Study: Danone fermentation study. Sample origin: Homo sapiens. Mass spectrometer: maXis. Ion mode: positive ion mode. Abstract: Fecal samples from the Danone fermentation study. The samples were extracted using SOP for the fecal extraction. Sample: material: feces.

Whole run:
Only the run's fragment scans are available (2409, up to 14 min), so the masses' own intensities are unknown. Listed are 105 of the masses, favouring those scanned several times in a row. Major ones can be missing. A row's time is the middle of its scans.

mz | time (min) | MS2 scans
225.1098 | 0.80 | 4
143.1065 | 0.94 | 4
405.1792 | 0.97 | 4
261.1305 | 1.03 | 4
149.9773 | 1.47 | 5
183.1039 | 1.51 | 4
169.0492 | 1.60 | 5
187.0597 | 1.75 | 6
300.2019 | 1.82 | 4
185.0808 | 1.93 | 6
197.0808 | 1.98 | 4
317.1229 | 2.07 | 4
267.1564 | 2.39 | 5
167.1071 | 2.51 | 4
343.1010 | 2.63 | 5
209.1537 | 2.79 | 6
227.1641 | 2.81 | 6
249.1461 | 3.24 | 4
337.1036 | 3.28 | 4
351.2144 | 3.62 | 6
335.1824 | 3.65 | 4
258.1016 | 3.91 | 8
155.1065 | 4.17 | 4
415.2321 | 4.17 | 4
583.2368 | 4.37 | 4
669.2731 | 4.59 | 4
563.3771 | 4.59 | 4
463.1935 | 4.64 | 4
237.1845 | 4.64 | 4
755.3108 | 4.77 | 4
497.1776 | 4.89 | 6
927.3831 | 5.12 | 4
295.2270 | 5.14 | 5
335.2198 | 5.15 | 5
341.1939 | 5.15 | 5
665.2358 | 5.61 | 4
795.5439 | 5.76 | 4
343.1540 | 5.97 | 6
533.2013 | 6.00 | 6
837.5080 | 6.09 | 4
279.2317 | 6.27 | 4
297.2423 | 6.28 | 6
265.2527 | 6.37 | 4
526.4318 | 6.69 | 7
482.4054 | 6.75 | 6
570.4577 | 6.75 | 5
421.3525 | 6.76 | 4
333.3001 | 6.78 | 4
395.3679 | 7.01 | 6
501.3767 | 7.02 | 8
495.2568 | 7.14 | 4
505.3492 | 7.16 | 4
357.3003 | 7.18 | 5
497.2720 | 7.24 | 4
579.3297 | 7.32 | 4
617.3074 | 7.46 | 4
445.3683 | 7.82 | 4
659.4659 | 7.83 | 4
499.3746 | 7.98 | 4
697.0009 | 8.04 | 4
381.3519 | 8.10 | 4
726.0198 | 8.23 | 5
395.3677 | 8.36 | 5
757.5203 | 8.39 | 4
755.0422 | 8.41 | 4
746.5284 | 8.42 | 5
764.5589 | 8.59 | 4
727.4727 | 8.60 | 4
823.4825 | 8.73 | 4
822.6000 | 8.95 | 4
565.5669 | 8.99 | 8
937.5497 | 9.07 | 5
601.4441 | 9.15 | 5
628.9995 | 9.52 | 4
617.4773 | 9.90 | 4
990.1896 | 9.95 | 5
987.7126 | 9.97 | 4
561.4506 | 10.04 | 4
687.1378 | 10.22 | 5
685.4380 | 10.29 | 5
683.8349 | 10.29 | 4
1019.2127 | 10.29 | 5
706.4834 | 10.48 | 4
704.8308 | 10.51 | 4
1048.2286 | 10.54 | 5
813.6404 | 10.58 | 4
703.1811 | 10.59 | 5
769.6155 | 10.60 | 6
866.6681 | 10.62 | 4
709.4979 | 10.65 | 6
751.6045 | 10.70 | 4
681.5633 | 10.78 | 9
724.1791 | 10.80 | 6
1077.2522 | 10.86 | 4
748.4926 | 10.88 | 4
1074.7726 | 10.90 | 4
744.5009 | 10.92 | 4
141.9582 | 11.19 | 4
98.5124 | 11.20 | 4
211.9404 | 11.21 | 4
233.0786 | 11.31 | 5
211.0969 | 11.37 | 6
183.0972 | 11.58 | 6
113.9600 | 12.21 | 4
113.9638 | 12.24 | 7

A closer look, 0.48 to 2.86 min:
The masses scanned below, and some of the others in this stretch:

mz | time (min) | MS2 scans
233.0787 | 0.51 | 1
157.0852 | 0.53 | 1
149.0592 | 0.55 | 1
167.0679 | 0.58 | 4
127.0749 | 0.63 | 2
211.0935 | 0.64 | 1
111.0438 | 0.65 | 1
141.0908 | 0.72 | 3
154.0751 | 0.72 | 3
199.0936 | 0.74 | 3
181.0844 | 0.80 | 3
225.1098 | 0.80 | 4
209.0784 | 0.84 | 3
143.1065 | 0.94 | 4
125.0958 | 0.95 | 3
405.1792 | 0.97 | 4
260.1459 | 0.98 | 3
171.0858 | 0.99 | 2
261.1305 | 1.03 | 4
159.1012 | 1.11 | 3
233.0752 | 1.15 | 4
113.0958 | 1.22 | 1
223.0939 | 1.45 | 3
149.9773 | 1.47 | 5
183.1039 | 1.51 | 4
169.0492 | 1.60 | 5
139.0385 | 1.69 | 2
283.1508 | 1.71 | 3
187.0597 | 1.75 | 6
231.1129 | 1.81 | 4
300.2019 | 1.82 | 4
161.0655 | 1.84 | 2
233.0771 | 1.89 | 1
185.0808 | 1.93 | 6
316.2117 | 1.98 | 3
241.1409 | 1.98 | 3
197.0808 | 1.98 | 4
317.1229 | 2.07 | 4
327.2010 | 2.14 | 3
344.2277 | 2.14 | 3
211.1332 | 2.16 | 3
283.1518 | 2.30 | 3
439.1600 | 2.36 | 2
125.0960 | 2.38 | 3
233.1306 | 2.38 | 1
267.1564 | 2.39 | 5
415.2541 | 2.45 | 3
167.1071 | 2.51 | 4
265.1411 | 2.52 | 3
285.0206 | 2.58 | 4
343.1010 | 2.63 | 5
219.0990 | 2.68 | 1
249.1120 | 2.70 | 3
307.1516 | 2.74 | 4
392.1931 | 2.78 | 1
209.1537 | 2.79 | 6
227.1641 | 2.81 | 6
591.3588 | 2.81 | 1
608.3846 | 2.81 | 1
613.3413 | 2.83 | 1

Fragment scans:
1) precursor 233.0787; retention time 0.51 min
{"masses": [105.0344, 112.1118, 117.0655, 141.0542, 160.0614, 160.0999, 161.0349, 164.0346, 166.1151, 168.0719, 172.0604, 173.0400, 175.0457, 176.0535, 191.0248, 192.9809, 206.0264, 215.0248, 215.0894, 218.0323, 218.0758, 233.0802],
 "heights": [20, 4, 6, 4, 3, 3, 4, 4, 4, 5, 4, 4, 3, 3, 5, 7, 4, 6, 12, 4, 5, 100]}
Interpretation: By mass alone: 117.0655 C4H9N2O2+. No confident formula. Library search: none.

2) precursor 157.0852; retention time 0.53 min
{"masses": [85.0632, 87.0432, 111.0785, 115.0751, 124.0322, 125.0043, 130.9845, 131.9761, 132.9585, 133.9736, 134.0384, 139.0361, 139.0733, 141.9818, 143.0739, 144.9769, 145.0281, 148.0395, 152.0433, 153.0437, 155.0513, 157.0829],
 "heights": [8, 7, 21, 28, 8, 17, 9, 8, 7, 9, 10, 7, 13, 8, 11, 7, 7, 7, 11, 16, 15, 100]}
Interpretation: Precursor loses C2H2O to 115.0751, CH2O2 to 111.0785. By mass alone: 87.0432 C4H7O2+. No confident formula. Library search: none.

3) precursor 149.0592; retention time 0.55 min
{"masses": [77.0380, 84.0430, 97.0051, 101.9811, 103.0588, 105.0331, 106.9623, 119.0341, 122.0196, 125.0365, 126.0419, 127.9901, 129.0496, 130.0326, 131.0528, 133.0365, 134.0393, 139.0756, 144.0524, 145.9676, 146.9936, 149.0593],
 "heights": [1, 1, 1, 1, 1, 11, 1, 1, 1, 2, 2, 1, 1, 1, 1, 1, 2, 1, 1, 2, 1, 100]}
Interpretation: C9H9O2+; most likely C9H8O2 as [M+H]+. No structure assigned.

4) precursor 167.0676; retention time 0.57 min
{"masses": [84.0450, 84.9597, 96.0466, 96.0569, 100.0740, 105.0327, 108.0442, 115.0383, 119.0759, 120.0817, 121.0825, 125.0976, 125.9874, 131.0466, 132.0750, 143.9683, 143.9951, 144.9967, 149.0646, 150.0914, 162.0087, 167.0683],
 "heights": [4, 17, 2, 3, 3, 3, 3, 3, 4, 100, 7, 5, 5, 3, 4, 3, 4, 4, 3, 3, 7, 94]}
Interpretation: Reads as inorganic or metal-containing ion. This scan alone may not settle the call.

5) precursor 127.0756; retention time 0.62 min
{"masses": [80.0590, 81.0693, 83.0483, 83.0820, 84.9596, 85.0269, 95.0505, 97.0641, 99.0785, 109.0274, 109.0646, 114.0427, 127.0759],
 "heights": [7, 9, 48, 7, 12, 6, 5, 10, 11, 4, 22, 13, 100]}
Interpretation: C7H11O2+; most likely C7H10O2 as [M+H]+. No structure assigned.
Peak assignments:
- 81.0693: C6H9+ loss of CH2O2
- 83.0483: C5H7O+ loss of C2H4O
- 97.0641: C6H9O+ loss of CH2O
- 109.0646: C7H9O+ loss of H2O
- 127.0759: C7H11O2+ (precursor)

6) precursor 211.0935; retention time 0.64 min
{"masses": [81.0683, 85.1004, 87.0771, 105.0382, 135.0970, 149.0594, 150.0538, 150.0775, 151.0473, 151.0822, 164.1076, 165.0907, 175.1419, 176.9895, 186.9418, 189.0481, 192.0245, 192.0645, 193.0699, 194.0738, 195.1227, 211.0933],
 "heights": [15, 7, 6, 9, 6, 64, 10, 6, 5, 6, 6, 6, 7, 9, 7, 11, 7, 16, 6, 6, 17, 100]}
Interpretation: Ion formula probably C9H16NaO4+. This scan alone may not settle the call.

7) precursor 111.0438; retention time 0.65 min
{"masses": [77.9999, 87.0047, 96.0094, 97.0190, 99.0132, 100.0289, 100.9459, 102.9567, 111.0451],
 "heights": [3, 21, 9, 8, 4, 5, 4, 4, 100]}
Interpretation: C6H7O2+; most likely C6H6O2 as [M+H]+. No structure assigned.

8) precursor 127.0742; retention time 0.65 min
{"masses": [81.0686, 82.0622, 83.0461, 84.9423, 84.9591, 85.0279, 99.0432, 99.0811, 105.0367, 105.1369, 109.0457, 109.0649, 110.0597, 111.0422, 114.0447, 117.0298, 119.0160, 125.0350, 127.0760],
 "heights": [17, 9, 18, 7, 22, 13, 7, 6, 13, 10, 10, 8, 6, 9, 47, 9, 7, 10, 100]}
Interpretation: Precursor loses C2H4 to 99.0432, C3H6 to 85.0279, CH2O2 to 81.0686. By mass alone: 109.0649 C7H9O+, 99.0811 C6H11O+, 85.0279 C4H5O2+. No confident formula. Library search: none.

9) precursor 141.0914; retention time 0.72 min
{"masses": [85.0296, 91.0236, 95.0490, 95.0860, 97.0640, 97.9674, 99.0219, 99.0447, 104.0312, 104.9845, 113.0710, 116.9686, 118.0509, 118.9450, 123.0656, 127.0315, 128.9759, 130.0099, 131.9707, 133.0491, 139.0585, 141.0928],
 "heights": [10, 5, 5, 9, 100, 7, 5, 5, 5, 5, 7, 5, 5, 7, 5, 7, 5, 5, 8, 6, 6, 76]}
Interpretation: Precursor loses C4H8 to 85.0296. By mass alone: 113.0710 C5H9N2O+, 95.0860 C7H11+. Candidate ion formulas, none certain: C8H13O2+, score 0.38. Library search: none.

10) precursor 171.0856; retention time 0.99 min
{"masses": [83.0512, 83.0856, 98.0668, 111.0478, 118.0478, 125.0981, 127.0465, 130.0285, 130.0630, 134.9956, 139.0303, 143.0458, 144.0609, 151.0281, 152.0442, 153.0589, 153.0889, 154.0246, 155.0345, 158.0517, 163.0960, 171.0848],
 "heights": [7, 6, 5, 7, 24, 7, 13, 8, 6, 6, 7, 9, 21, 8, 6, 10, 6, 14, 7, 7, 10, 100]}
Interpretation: By mass alone: 83.0856 C6H11+. No confident formula. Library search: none.

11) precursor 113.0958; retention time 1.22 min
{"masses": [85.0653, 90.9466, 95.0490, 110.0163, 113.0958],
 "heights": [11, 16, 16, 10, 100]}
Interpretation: Ion formula probably C7H13O+.

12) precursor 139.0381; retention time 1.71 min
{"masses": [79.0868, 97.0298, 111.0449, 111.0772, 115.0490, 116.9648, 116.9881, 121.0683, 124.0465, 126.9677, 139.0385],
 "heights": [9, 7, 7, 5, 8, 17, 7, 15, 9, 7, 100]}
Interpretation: Ion formula probably C7H7O3+. This scan alone may not settle the call.

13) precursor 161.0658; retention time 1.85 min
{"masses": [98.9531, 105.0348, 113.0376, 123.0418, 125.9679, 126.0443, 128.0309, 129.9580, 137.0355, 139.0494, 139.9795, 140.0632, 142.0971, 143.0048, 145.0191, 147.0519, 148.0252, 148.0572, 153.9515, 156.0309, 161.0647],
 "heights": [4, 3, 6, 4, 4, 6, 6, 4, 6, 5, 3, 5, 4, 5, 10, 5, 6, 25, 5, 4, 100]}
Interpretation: No confident formula. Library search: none.

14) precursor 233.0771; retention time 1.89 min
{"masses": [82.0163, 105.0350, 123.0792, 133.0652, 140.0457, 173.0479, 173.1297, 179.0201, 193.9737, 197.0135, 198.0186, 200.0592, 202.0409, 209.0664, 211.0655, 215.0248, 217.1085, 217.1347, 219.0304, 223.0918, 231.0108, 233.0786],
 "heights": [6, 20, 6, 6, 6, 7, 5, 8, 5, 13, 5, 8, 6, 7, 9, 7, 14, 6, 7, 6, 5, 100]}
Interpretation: Ion formula probably C11H14NaO4+. Another ion of the same compound would help confirm this.

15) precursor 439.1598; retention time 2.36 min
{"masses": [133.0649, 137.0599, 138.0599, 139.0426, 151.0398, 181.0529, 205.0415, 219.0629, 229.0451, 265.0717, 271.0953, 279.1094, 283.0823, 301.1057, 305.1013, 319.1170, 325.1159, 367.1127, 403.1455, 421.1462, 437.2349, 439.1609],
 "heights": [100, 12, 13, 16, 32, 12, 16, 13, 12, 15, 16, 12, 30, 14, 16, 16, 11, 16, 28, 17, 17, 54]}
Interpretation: Candidate ion formulas, none certain: C15H28N4O9P+, score 0.10. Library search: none.

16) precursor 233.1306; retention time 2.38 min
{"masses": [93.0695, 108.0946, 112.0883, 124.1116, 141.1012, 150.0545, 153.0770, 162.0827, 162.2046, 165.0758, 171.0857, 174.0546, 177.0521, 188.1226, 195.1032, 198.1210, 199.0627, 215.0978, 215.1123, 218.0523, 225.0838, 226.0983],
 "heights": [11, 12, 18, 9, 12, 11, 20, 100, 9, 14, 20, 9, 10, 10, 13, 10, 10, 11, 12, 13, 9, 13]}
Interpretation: By mass alone: 124.1116 C8H14N+, 93.0695 C7H9+. No confident formula. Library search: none.

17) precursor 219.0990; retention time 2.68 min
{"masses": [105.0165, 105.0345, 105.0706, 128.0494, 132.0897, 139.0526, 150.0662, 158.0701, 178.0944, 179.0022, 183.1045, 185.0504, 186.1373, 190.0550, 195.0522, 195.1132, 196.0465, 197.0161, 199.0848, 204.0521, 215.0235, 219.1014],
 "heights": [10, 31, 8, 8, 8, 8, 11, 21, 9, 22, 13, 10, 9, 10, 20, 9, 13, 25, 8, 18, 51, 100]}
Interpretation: By mass alone: 105.0706 C8H9+. No confident formula. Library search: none.

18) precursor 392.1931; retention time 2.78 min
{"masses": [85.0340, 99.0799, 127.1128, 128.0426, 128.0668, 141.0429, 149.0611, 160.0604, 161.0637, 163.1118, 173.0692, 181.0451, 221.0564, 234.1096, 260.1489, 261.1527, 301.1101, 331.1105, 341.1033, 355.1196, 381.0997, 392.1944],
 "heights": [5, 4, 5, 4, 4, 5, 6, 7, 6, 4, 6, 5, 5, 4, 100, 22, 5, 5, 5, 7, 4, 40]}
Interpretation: C18H26N5O5+; most likely C18H25N5O5 as [M+H]+. No structure assigned. Likely class: Purine nucleosides. This scan alone may not settle the call.
Chance of each structure for C18H25N5O5 [M+H]+:
- CCCCCC(O)c1cnc2c3ncn(C4OC(CO)C(O)C4O)c3ncn12 (in silico), p=17%
- CCCCCC(O)C#Cc1nc(N)c2ncn(C3OC(CO)C(O)C3O)c2n1, p=10%
- something else, p=73%
Peak assignments:
- 99.0799: C6H11O+
- 160.0604: C6H10NO4+
- 163.1118: C11H15O+
- 221.0564: C10H9N2O4+
- 392.1944: C18H26N5O5+ (precursor)

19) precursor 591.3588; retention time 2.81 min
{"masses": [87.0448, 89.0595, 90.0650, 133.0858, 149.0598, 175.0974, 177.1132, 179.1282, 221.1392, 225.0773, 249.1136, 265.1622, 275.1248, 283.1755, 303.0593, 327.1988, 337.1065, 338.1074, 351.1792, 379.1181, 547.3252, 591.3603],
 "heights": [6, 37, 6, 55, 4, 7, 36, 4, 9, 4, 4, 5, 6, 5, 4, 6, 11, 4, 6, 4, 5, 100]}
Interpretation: [M+H]+ of C26H54O14, probably HO-PEG13-OH, OCCOCCOCCOCCOCCOCCOCCOCCOCCOCCOCCOCCOCCO. This scan alone may not settle the call.
Chance of each structure for C26H54O14 [M+H]+:
- HO-PEG13-OH, OCCOCCOCCOCCOCCOCCOCCOCCOCCOCCOCCOCCOCCO, p=78%
- something else, p=22%
Peak assignments:
- 87.0448: C4H7O2+
- 89.0595: C4H9O2+ from *CCOCCO
- 133.0858: C6H13O3+ from *CCOCCOCCO
- 149.0598: C9H9O2+
- 179.1282: C8H19O4+ from *CCOCCOCCOCCO
- 221.1392: C10H21O5+ from *CCOCCOCCOCCOCCO
- 283.1755: C12H27O7+ from *OCCOCCOCCOCCOCCOCCO
- 591.3603: C26H55O14+ (precursor)

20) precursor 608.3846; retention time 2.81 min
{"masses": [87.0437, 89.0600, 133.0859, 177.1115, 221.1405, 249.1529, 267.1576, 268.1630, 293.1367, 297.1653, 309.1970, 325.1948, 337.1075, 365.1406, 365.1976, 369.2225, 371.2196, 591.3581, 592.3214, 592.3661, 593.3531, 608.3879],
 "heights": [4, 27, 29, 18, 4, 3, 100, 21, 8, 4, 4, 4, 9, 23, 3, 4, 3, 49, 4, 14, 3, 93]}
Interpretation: Elutes with scan 19, and the two masses fit one molecule, C26H54O14, as [M+H]+ there and [M+NH4]+ here. [M+NH4]+ of C26H54O14, probably HO-PEG13-OH, OCCOCCOCCOCCOCCOCCOCCOCCOCCOCCOCCOCCOCCO. Likely class: Organooxygen compounds.
Chance of each structure for C26H54O14 [M+NH4]+:
- HO-PEG13-OH, OCCOCCOCCOCCOCCOCCOCCOCCOCCOCCOCCOCCOCCO, p=79%
- something else, p=21%
Peak assignments:
- 87.0437: C4H7O2+
- 89.0600: C4H9O2+ from *CCOCCO
- 133.0859: C6H13O3+ from *CCOCCOCCO
- 177.1115: C8H17O4+ from *CCOCCOCCOCCO
- 267.1576: C15H23O4+
- 293.1367: C16H21O5+
- 591.3581: C26H55O14+ loss of NH3
- 608.3879: C26H58NO14+ (precursor)

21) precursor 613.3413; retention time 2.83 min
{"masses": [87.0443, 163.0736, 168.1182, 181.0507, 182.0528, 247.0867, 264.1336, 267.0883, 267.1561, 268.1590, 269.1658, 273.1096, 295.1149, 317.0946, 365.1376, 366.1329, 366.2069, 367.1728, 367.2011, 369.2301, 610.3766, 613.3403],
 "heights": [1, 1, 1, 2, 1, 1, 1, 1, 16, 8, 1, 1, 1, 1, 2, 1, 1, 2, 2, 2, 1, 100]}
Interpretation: Appears at about the same time as scan 19, and together they fit one molecule, C26H54O14, as [M+H]+ there and [M+Na]+ here. The ion is then C26H54NaO14+.

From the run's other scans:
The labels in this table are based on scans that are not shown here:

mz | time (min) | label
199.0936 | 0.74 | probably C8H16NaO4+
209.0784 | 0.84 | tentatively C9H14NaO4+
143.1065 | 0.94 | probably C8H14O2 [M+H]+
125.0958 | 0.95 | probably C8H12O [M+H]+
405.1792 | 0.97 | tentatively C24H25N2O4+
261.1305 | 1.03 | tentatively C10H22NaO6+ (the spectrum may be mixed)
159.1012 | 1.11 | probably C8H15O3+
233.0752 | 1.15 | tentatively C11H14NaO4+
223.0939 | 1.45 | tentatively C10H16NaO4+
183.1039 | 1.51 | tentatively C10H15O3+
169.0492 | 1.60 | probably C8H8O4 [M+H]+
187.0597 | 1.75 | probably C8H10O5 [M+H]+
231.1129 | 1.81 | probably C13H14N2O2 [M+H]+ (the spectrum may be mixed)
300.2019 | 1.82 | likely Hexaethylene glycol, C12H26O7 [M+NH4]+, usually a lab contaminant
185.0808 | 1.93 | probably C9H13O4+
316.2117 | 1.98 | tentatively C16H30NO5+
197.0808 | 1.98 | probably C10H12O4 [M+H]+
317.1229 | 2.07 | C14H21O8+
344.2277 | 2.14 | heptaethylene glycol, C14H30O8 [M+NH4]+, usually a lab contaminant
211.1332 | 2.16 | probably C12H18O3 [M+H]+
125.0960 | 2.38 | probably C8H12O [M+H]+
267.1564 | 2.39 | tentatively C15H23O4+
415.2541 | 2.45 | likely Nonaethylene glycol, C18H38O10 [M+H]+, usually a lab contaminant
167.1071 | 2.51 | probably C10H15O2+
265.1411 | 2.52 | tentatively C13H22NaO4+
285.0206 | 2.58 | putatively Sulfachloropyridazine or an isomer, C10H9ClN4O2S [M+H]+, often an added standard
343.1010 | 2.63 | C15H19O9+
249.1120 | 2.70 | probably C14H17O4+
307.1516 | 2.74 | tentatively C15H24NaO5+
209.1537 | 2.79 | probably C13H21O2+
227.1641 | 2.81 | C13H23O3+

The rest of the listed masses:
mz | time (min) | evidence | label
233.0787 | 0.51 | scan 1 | not assigned
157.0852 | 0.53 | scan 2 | not assigned
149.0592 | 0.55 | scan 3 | probably C9H8O2 [M+H]+
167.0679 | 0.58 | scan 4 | probably an inorganic or metal-containing ion
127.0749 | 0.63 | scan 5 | probably C7H10O2 [M+H]+
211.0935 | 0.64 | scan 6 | tentatively C9H16NaO4+
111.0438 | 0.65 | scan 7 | probably C6H6O2 [M+H]+
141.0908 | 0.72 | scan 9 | not assigned
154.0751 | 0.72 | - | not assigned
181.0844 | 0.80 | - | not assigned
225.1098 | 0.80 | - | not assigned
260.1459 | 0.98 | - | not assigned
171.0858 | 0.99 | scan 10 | not assigned
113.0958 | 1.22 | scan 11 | tentatively C7H13O+
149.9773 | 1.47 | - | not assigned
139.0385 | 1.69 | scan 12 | tentatively C7H7O3+
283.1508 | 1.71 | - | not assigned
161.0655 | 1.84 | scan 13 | not assigned
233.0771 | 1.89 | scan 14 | tentatively C11H14NaO4+
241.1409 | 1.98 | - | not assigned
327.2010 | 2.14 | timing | probably [M+H]+ of the molecule that gives 344.2277 (heptaethylene glycol), usually a lab contaminant
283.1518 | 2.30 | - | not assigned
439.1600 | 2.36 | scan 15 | not assigned
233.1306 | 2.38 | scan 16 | not assigned
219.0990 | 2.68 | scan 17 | not assigned
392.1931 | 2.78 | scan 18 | probably C18H25N5O5 [M+H]+
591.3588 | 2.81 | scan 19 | likely HO-PEG13-OH, C26H54O14 [M+H]+, usually a lab contaminant
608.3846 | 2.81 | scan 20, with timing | probably [M+NH4]+ of the molecule that gives 591.3588 (likely HO-PEG13-OH), usually a lab contaminant
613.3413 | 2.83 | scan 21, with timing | probably [M+Na]+ of the molecule that gives 591.3588 (likely HO-PEG13-OH), usually a lab contaminant

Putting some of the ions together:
- At 2.14 min, 2 masses probably come from one molecule, heptaethylene glycol (C14H30O8), usually a lab contaminant: 344.2277 [M+NH4]+ and 327.2010 [M+H]+.
- At 2.81 min, 3 masses probably come from one molecule, likely HO-PEG13-OH (C26H54O14), usually a lab contaminant: 591.3588 [M+H]+, 613.3413 [M+Na]+ and 608.3846 [M+NH4]+.